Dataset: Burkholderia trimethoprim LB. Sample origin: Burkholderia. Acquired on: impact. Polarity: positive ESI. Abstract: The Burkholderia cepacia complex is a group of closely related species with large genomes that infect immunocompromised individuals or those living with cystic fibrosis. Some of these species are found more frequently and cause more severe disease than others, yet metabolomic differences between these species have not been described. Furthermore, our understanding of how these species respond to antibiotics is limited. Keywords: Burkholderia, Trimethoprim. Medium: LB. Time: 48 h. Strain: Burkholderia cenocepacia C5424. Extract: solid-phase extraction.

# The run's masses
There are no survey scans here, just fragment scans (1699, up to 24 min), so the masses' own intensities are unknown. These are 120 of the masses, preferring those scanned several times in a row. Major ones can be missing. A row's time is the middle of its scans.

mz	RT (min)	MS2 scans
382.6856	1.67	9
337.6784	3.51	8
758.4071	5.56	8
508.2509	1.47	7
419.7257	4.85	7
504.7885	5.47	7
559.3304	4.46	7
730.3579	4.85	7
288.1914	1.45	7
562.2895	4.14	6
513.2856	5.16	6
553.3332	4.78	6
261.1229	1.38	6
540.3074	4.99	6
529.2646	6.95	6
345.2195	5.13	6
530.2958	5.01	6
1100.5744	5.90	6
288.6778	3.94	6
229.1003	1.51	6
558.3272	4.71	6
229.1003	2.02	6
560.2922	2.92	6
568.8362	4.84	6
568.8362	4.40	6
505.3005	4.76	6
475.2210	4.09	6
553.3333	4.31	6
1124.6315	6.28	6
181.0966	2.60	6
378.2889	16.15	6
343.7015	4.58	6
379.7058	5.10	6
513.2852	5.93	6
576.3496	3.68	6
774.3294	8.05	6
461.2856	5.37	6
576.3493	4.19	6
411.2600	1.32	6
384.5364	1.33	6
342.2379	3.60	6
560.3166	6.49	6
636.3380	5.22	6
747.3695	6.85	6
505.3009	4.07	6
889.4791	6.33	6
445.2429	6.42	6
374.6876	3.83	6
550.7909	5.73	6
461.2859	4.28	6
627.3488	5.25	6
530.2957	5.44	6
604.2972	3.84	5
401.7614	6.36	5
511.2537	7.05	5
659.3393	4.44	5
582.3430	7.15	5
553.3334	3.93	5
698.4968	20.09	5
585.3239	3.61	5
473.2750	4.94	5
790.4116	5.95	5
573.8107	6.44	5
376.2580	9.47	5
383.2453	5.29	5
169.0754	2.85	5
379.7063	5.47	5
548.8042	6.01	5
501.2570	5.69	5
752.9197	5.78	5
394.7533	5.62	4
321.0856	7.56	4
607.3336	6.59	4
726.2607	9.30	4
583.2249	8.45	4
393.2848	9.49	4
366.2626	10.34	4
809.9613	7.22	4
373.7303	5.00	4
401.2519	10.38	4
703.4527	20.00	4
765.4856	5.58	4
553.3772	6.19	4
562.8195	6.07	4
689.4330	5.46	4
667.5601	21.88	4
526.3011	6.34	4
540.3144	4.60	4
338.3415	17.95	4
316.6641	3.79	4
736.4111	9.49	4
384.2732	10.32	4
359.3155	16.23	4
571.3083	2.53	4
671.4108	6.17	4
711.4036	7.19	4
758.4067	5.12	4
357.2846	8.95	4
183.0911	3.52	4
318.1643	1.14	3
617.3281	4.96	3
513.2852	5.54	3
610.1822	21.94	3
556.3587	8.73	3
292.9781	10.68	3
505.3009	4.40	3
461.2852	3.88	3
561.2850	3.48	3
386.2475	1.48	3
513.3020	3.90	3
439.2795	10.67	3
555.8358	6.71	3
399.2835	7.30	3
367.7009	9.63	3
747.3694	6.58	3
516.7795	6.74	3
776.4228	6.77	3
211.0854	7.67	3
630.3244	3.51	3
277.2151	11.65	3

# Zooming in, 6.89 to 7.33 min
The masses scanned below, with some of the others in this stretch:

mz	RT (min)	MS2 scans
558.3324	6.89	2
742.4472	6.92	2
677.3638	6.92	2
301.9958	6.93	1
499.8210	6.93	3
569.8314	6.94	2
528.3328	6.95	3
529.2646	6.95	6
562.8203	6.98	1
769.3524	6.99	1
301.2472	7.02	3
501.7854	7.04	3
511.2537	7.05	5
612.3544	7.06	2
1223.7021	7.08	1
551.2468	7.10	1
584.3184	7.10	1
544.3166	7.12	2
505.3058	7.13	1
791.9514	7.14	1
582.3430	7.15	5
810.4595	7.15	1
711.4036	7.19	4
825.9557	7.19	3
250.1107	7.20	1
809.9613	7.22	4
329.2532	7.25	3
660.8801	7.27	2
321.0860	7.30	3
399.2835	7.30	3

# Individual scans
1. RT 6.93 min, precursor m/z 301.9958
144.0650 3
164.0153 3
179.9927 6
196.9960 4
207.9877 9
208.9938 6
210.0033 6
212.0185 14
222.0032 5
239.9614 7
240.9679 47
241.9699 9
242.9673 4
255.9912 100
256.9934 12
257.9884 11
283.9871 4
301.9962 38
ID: Reads as metal adduct ion. Confidence 0.57.

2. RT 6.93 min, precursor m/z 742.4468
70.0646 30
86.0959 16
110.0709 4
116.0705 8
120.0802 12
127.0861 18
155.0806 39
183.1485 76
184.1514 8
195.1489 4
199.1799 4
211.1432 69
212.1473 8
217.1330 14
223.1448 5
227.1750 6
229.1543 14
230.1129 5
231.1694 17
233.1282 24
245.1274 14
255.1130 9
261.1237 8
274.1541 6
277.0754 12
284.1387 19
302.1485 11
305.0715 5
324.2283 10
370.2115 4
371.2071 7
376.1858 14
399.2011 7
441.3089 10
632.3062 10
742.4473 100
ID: C38H60N7O8+; most likely C38H59N7O8 as [M+H]+. No structure assigned. Confidence 0.79.
Annotated peaks: 742.4473: C38H60N7O8+ precursor; 441.3089: C27H41N2O3+; 370.2115: C21H28N3O3+; 302.1485: C16H20N3O3+; 284.1387: C16H18N3O2+; 274.1541: C15H20N3O2+; 261.1237: C14H17N2O3+; 255.1130: C15H15N2O2+; 245.1274: C14H17N2O2+; 233.1282: C13H17N2O2+; 231.1694: C11H23N2O3+; 227.1750: C12H23N2O2+; 223.1448: C12H19N2O2+; 217.1330: C13H17N2O+; 211.1432: C11H19N2O2+; 199.1799: C11H23N2O+; 195.1489: C11H19N2O+; 155.0806: C7H11N2O2+; 127.0861: C6H11N2O+; 120.0802: C8H10N+; 116.0705: C5H10NO2+; 110.0709: C5H8N3+; 86.0959: C5H12N+; 70.0646: C4H8N+
Chance of each structure for C38H59N7O8 [M+H]+: CCC(C)C(NC(=O)C(NC(=O)C1CCCN1C(=O)C(Cc1ccccc1)NC(=O)C1CCCN1C(=O)CN)C(C)CC)C(=O)NC(C(=O)O)C(C)C, p=27%; CCC(C)C(NC(=O)C1CCCN1C(=O)C(Cc1ccccc1)NC(=O)C1CCCN1C(=O)CN)C(=O)NC(CC(C)C)C(=O)NC(C(=O)O)C(C)C, p=10%; something else, p=63%

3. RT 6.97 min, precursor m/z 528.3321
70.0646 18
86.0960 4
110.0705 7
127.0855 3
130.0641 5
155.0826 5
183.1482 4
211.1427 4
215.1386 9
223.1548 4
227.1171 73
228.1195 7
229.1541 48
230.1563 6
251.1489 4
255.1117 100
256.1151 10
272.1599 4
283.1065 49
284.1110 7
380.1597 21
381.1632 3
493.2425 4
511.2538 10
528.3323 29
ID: Low-mass fragments fit 130.0641 C9H8N+, 110.0705 C5H8N3+, 70.0646 C4H8N+. Possible markers: 70.0646 (proline immonium). No formula scored well. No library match.

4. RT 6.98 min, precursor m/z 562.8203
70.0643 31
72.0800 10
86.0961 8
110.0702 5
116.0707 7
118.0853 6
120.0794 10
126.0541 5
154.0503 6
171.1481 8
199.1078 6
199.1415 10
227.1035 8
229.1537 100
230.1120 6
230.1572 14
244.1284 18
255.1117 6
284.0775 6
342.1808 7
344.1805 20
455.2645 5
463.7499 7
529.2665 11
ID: Low-mass fragments fit 118.0853 C5H12NO2+, 116.0707 C5H10NO2+, 110.0702 C5H8N3+, 86.0961 C5H12N+, 72.0800 C4H10N+, 70.0643 C4H8N+. Possible markers: 70.0643 (proline immonium). No formula scored well. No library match.

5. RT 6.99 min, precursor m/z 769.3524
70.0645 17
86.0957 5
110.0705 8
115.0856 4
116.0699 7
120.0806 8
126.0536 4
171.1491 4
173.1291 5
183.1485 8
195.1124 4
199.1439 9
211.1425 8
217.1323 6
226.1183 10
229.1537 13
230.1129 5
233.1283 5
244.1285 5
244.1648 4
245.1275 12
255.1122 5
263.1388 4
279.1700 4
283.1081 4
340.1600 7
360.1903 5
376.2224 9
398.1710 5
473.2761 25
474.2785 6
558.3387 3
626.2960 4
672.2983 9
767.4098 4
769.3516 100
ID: C39H50N6NaO9+; most likely C39H50N6O9 as [M+Na]+. No structure assigned. This scan alone may not settle the call. Confidence 0.76.
Annotated peaks: 769.3516: C39H50N6NaO9+ precursor; 245.1275: C14H17N2O2+; 217.1323: C13H17N2O+; 211.1425: C11H19N2O2+; 195.1124: C10H15N2O2+; 171.1491: C9H19N2O+; 126.0536: C6H8NO2+; 120.0806: C8H10N+; 116.0699: C5H10NO2+; 115.0856: C5H11N2O+; 110.0705: C5H8N3+; 86.0957: C5H12N+; 70.0645: C4H8N+

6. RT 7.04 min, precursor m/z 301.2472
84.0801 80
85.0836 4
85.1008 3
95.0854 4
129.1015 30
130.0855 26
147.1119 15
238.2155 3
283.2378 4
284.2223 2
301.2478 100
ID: [M+H]+ of C16H32N2O3; best candidate, uncertain: Lys-C10:0, CCCCCCCCCC(=O)NC(CCCCN)C(=O)O. Confidence 0.66. Likely class: Carboxylic acids and derivatives.
Annotated peaks: 301.2478: C16H33N2O3+ precursor; 283.2378: C16H31N2O2+ (loss of H2O); 147.1119: C6H15N2O2+ (loss of C10H18O); 130.0855: C6H12NO2+ (loss of C10H21NO); 129.1015: C6H13N2O+ (loss of C10H20O2); 95.0854: C7H11+; 84.0801: C5H10N+
Chance of each structure for C16H32N2O3 [M+H]+: Lys-C10:0, CCCCCCCCCC(=O)NC(CCCCN)C(=O)O, p=66%; something else, p=34%

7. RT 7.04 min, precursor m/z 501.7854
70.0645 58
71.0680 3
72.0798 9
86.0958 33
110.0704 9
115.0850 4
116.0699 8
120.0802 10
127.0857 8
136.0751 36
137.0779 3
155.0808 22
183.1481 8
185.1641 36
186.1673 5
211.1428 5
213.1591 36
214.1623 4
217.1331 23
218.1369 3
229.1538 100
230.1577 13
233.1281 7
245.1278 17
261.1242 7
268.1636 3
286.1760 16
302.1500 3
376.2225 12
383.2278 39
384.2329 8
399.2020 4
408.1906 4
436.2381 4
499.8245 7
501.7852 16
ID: Low-mass fragments fit 120.0802 C8H10N+, 116.0699 C5H10NO2+, 110.0704 C5H8N3+, 86.0958 C5H12N+, 72.0798 C4H10N+, 70.0645 C4H8N+. Possible markers: 86.0958 (leucine or isoleucine immonium), 70.0645 (proline immonium). No formula scored well. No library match.

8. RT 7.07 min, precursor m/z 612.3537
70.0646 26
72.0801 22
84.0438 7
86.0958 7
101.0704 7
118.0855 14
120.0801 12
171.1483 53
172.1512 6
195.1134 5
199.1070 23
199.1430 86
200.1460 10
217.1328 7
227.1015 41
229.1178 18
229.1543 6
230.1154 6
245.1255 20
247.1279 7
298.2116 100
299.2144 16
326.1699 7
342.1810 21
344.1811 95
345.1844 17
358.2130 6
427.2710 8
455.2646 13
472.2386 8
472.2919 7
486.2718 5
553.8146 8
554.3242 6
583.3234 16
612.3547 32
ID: Low-mass fragments fit 120.0801 C8H10N+, 118.0855 C5H12NO2+, 101.0704 C4H9N2O+, 86.0958 C5H12N+, 84.0438 C4H6NO+, 72.0801 C4H10N+, 70.0646 C4H8N+. Possible markers: 70.0646 (proline immonium). No formula scored well. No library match.

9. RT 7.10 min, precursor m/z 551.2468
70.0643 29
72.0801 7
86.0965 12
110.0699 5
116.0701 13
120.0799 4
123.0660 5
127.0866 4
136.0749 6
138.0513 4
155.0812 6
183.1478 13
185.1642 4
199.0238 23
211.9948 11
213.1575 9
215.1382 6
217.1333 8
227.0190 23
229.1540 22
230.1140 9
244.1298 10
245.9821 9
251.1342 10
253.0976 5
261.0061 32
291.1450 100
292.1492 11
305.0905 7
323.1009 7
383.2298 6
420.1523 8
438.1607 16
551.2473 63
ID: C27H36N4NaO7+; most likely C27H36N4O7 as [M+Na]+. No structure assigned. This scan alone may not settle the call. Confidence 0.73.
Annotated peaks: 551.2473: C27H36N4NaO7+ precursor; 438.1607: C21H25N3NaO6+ (loss of C6H11NO); 420.1523: C21H23N3NaO5+ (loss of C6H13NO2); 217.1333: C13H17N2O+; 215.1382: C10H19N2O3+; 185.1642: C10H21N2O+; 155.0812: C7H11N2O2+; 136.0749: C8H10NO+; 127.0866: C6H11N2O+; 123.0660: C5H7N4+; 116.0701: C5H10NO2+; 86.0965: C5H12N+; 72.0801: C4H10N+; 70.0643: C4H8N+

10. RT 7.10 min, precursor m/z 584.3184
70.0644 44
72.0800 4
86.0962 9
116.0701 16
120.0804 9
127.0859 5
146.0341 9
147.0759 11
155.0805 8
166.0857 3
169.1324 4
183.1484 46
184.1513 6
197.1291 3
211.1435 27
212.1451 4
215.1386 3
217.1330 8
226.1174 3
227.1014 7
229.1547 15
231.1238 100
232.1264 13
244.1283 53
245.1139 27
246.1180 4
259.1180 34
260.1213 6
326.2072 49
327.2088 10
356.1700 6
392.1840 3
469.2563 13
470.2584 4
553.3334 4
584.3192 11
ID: Low-mass fragments fit 120.0804 C8H10N+, 116.0701 C5H10NO2+, 86.0962 C5H12N+, 70.0644 C4H8N+. Possible markers: 70.0644 (proline immonium). No formula scored well. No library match.

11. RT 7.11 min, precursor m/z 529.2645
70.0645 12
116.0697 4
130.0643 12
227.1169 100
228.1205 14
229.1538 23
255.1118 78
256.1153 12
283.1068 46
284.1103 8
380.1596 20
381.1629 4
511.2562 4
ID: Best ion formula, uncertain: C27H37N4O7+. This ion alone may not settle the call. Confidence 0.77.
Annotated peaks: 511.2562: C27H35N4O6+ (loss of H2O); 380.1596: C21H22N3O4+ (loss of C6H15NO3); 283.1068: C16H15N2O3+; 255.1118: C15H15N2O2+; 227.1169: C14H15N2O+; 130.0643: C9H8N+; 70.0645: C4H8N+

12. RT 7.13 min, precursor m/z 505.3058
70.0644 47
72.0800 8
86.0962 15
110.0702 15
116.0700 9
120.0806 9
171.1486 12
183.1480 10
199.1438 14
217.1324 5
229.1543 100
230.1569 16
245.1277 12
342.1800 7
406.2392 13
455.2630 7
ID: Low-mass fragments fit 120.0806 C8H10N+, 116.0700 C5H10NO2+, 110.0702 C5H8N3+, 86.0962 C5H12N+, 72.0800 C4H10N+, 70.0644 C4H8N+. Possible markers: 110.0702 (histidine immonium), 70.0644 (proline immonium). No formula scored well. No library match.

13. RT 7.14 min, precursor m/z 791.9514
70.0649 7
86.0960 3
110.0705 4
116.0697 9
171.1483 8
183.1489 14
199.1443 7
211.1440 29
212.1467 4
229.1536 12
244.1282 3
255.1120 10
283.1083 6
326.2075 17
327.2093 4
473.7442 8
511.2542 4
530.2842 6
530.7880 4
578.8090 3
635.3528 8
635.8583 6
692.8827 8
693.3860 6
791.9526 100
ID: Low-mass fragments fit 116.0697 C5H10NO2+, 110.0705 C5H8N3+, 86.0960 C5H12N+, 70.0649 C4H8N+. Possible markers: 70.0649 (proline immonium). No formula scored well. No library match.

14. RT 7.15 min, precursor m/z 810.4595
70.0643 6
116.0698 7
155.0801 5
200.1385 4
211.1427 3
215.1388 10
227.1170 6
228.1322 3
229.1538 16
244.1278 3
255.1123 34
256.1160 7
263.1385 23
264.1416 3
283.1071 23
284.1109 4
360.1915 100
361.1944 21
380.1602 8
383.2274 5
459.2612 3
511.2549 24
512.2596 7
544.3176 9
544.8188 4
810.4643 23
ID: Low-mass fragments fit 116.0698 C5H10NO2+, 70.0643 C4H8N+. No formula scored well. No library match.

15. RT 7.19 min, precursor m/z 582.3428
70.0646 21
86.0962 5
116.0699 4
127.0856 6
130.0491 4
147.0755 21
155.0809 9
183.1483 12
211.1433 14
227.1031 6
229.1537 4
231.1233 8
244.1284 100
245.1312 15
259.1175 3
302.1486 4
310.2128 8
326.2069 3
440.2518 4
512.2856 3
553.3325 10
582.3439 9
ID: Low-mass fragments fit 147.0755 C5H11N2O3+, 70.0646 C4H8N+. Possible markers: 70.0646 (proline immonium). No formula scored well. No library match.

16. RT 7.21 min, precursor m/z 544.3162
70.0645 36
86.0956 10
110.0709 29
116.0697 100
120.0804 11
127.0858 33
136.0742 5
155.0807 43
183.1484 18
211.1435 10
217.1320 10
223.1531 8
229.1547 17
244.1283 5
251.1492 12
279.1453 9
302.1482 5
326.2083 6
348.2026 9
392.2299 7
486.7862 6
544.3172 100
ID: Low-mass fragments fit 120.0804 C8H10N+, 116.0697 C5H10NO2+, 86.0956 C5H12N+, 70.0645 C4H8N+. Possible markers: 70.0645 (proline immonium). No formula scored well. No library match.

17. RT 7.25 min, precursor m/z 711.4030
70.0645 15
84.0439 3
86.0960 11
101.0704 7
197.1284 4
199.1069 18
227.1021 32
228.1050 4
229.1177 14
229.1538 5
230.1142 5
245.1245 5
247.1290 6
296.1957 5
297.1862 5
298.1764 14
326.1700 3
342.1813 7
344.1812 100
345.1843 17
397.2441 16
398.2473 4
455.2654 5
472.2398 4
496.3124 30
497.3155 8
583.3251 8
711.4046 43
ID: Low-mass fragments fit 101.0704 C4H9N2O+, 86.0960 C5H12N+, 70.0645 C4H8N+. Possible markers: 70.0645 (proline immonium). No formula scored well. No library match.

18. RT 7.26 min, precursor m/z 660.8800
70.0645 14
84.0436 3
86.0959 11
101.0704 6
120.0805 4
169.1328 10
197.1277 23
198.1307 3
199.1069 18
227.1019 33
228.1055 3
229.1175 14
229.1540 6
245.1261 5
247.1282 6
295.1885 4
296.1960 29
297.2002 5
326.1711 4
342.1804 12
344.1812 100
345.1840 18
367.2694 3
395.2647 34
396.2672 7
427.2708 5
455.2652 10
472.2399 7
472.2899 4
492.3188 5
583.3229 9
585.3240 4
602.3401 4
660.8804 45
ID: Low-mass fragments fit 101.0704 C4H9N2O+, 86.0959 C5H12N+, 70.0645 C4H8N+. No formula scored well. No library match.

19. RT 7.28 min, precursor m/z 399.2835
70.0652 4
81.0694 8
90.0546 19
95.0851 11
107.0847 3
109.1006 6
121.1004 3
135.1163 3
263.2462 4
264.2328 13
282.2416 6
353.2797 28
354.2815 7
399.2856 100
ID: C21H39N2O5+; most likely C21H38N2O5 as [M+H]+. No structure assigned. Confidence 0.77. Likely class: Carboxylic acids and derivatives.
Annotated peaks: 399.2856: C21H39N2O5+ precursor; 353.2797: C20H37N2O3+ (loss of CH2O2); 282.2416: C17H32NO2+ (loss of C4H7NO3); 264.2328: C17H30NO+ (loss of C4H9NO4); 263.2462: C17H31N2+ (loss of C4H8O5); 135.1163: C10H15+; 121.1004: C9H13+; 109.1006: C8H13+; 107.0847: C8H11+; 95.0851: C7H11+; 90.0546: C3H8NO2+; 81.0694: C6H9+; 70.0652: C4H8N+

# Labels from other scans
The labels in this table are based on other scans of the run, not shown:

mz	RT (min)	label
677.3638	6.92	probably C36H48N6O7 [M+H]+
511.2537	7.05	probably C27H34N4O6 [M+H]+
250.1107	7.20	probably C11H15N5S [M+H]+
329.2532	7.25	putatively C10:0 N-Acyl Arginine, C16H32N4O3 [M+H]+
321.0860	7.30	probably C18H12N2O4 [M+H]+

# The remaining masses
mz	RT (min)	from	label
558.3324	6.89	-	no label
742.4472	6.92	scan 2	probably C38H59N7O8 [M+H]+
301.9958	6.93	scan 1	probably a metal adduct ion
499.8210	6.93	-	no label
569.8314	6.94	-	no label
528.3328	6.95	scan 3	no label
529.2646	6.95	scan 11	tentatively C27H37N4O7+
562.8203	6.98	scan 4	no label
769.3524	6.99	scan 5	probably C39H50N6O9 [M+Na]+
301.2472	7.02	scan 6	tentatively Lys-C10:0, C16H32N2O3 [M+H]+
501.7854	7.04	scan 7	no label
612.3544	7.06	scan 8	no label
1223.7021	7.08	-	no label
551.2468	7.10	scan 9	probably C27H36N4O7 [M+Na]+
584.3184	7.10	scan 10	no label
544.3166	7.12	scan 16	no label
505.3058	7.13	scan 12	no label
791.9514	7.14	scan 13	no label
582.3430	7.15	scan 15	no label
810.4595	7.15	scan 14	no label
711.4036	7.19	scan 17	no label
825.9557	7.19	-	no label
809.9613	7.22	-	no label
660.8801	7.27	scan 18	no label
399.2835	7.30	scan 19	probably C21H38N2O5 [M+H]+